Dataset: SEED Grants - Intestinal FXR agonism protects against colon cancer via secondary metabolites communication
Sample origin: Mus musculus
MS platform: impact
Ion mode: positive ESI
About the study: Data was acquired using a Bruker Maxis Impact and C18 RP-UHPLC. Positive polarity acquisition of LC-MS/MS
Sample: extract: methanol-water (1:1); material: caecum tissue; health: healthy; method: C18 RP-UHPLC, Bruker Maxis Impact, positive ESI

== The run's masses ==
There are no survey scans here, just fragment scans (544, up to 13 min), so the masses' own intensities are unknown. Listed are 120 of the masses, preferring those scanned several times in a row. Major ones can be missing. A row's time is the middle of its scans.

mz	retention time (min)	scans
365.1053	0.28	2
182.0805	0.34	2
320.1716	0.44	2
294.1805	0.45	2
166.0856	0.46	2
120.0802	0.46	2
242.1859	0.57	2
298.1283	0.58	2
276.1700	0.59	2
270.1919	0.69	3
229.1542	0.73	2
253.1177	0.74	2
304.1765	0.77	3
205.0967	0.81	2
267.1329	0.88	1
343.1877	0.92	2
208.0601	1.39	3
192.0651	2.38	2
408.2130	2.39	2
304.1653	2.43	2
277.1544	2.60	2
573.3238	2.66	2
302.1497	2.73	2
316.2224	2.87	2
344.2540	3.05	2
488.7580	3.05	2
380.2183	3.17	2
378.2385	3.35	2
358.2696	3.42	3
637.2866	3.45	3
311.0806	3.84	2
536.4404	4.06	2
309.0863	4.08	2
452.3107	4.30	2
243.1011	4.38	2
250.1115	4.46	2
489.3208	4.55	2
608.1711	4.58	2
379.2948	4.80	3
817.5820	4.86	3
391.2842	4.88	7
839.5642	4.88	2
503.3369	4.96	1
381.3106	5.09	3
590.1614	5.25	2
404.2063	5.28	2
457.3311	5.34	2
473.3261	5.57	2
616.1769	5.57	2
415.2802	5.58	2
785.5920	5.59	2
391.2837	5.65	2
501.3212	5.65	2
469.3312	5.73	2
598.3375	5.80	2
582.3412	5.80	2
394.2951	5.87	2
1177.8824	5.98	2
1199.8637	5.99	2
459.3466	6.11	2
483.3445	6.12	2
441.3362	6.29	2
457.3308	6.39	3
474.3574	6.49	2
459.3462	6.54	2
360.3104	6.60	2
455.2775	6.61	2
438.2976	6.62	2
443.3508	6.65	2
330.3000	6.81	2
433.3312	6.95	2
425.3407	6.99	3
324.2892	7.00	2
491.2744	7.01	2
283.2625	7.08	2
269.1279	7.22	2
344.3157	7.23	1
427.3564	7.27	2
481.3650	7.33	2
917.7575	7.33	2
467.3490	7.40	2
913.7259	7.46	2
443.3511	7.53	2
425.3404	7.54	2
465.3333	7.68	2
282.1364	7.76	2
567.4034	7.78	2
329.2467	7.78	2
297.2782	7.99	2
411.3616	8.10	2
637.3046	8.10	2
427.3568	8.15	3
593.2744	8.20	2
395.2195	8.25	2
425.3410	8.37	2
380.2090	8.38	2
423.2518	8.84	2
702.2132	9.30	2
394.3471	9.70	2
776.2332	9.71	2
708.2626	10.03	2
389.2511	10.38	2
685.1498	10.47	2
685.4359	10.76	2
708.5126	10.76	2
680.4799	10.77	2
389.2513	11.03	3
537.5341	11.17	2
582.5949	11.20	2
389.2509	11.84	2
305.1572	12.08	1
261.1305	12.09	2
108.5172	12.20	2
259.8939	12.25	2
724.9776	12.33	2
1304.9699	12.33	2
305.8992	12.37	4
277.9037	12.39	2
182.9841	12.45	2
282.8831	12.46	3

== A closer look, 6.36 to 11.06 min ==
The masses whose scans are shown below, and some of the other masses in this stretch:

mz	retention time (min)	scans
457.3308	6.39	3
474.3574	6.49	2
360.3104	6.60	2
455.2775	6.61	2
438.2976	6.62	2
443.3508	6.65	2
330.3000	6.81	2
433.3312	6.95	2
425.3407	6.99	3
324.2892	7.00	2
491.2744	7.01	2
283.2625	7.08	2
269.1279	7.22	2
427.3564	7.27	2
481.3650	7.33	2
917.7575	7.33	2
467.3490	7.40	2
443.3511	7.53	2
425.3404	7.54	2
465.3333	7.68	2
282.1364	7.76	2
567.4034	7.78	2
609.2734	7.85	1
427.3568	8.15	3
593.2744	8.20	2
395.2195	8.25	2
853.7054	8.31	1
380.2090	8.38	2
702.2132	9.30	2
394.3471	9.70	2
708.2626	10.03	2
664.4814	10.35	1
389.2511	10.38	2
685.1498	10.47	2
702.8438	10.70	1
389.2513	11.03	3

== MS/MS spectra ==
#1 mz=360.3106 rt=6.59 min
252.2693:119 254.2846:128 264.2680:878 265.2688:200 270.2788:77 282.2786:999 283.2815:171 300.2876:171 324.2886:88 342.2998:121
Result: A weak lead: Cer 20:0;O3, C20H41NO4, [M+H]+.
Annotated peaks: m/z 264.2680 C18H34N+; m/z 270.2788 C17H36NO+ (loss of C3H6O3); m/z 282.2786 C18H36NO+ (loss of C2H6O3); m/z 300.2876 C18H38NO2+ (loss of C2H4O2); m/z 324.2886 C20H38NO2+ (loss of 2 H2O); m/z 342.2998 C20H40NO3+ (loss of H2O)

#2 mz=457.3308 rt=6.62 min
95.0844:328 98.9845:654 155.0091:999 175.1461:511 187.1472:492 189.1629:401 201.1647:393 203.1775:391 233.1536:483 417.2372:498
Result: Ion formula C29H45O4+; adduct and structure open. This scan alone may not settle the call.

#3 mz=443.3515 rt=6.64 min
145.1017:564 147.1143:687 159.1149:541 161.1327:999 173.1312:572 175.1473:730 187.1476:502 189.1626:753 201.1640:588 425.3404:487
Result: Likely formula C29H46O3 ([M+H]+, ion C29H47O3+). Likely class: Prenol lipids.
Annotated peaks: m/z 161.1327 C12H17+; m/z 173.1312 C13H17+; m/z 175.1473 C13H19+; m/z 187.1476 C14H19+; m/z 189.1626 C14H21+; m/z 201.1640 C15H21+; m/z 425.3404 C29H45O2+ (loss of H2O)

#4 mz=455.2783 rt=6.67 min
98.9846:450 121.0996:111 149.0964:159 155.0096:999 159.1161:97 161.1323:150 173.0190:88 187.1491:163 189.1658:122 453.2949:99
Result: Small ions: 161.1323 C12H17+, 159.1161 C12H15+. No formula scored well. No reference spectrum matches.

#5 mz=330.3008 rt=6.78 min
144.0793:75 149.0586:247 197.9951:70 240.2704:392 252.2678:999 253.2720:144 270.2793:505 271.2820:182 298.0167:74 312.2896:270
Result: Ion formula C19H40NO3+; adduct and structure open. This scan alone may not settle the call.

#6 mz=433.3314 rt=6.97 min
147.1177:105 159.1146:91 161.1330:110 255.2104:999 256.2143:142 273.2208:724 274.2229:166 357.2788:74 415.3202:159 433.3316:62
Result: Ion formula C27H45O4+; adduct and structure open. This scan alone may not settle the call.
Structure candidates for C27H44O4 [M+H]+, most likely first: 0.07 Barbourgenin, CC1C2C(CC3C4CCC5CC(O)CCC5(C)C4CCC32C)OC12CCC(CO)CO2; 0.05 CC1COC2(OC3CC4C5CCC6CC(O)CCC6(C)C5CCC4(C)C3C2C)C(O)C1; 0.04 CC1COC(C2(O)OC3CC4C5CCC6CC(O)CCC6(C)C5CCC4(C)C3C2C)C1; 0.84 none of these
Annotated peaks: m/z 255.2104 C19H27+; m/z 273.2208 C19H29O+; m/z 415.3202 C27H43O3+ (loss of H2O); m/z 433.3316 precursor

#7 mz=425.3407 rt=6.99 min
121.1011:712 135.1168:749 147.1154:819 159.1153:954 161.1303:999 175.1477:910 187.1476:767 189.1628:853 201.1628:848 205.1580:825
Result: Ion formula C29H45O2+; adduct and structure open.
Annotated peaks: m/z 121.1011 C9H13+; m/z 135.1168 C10H15+; m/z 147.1154 C11H15+; m/z 159.1153 C12H15+; m/z 175.1477 C13H19+; m/z 187.1476 C14H19+; m/z 189.1628 C14H21+; m/z 201.1628 C15H21+; m/z 205.1580 C14H21O+

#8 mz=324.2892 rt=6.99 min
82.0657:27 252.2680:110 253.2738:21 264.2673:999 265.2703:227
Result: Likely the lipid Cer 20:1;O2 (C20H39NO3, [M+H-H2O]+).
Annotated peaks: m/z 252.2680 C17H34N+ (loss of C3H4O2); m/z 264.2673 C18H34N+ (loss of C2H4O2)

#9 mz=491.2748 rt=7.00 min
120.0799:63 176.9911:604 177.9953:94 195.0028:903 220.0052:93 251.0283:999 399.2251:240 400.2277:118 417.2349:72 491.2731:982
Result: A weak lead: LPG O-16:1, C22H45O8P, [M+Na]+.
Annotated peaks: m/z 176.9911 C3H7NaO5P+; m/z 195.0028 C3H9NaO6P+; m/z 251.0283 C6H13NaO7P+; m/z 399.2251 C19H37NaO5P+ (loss of C3H8O3); m/z 417.2349 C19H39NaO6P+ (loss of C3H6O2); m/z 491.2731 precursor

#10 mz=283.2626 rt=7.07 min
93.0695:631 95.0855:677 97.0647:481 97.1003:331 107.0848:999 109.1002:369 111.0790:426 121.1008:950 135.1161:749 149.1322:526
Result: Likely formula C18H34O2 ([M+H]+, ion C18H35O2+). Likely class: Fatty Acyls.
Annotated peaks: m/z 93.0695 C7H9+; m/z 95.0855 C7H11+; m/z 97.0647 C6H9O+; m/z 97.1003 C7H13+; m/z 107.0848 C8H11+; m/z 109.1002 C8H13+; m/z 121.1008 C9H13+; m/z 135.1161 C10H15+; m/z 149.1322 C11H17+

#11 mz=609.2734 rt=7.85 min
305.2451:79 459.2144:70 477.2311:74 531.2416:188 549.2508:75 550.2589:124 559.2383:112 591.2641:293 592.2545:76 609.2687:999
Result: Mass differences fit C2H4O2 to 549.2508, C5H8O4 to 477.2311. No formula scored well. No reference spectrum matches.

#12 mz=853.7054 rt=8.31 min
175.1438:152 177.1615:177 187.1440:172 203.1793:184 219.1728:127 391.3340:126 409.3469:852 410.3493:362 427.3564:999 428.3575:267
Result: Best ion formula, uncertain: C58H93O4+. Another ion of the same compound would help confirm this.

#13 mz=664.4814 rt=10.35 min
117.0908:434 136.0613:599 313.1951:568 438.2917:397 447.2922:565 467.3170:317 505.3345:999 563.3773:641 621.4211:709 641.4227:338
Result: Small ions: 136.0613 C5H6N5+, 117.0908 C6H13O2+. No formula scored well. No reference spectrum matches.

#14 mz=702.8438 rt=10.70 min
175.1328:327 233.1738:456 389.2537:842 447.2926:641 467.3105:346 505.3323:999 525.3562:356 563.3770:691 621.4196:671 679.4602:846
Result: No formula scored well. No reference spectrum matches.

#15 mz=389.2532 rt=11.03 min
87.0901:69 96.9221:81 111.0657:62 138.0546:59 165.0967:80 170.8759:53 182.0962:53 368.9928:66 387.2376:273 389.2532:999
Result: Small ions: 138.0546 C7H8NO2+, 111.0657 C4H7N4+. No formula scored well. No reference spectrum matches.

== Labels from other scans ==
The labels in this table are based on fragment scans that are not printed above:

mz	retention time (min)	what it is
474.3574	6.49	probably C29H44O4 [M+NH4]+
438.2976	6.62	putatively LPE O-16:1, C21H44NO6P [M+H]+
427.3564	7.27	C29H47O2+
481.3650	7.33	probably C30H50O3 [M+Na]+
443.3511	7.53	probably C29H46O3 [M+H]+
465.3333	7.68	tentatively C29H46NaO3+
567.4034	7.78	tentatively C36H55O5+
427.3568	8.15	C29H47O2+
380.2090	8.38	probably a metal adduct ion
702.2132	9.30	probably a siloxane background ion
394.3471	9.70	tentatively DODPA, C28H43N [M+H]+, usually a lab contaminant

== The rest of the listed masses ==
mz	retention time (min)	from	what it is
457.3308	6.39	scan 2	probably C29H45O4+
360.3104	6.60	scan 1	tentatively Cer 20:0;O3, C20H41NO4 [M+H]+
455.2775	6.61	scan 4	unassigned
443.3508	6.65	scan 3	probably C29H46O3 [M+H]+
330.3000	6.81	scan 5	probably C19H40NO3+
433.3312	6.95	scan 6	probably C27H45O4+
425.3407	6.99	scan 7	C29H45O2+
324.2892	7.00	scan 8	likely Cer 20:1;O2, C20H39NO3 [M+H-H2O]+
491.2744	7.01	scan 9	tentatively LPG O-16:1, C22H45O8P [M+Na]+
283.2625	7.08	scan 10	probably C18H34O2 [M+H]+
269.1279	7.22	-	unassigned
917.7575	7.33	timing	probably [2M+H]+ of the molecule that gives 481.3650 (C30H50O3)
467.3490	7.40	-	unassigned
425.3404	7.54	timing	probably [M+H-H2O]+ of the molecule that gives 443.3511 (C29H46O3)
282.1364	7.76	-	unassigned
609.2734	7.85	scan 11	unassigned
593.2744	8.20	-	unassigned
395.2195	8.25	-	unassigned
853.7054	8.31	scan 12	tentatively C58H93O4+
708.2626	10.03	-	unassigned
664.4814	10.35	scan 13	unassigned
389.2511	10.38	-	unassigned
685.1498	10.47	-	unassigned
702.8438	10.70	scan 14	unassigned
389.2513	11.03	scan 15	unassigned

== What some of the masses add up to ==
- At 7.33 min, 2 masses probably come from one molecule, C30H50O3: 481.3650 [M+Na]+ and 917.7575 [2M+H]+.
- At 7.53 min, 2 masses probably come from one molecule, C29H46O3: 443.3511 [M+H]+ and 425.3404 [M+H-H2O]+.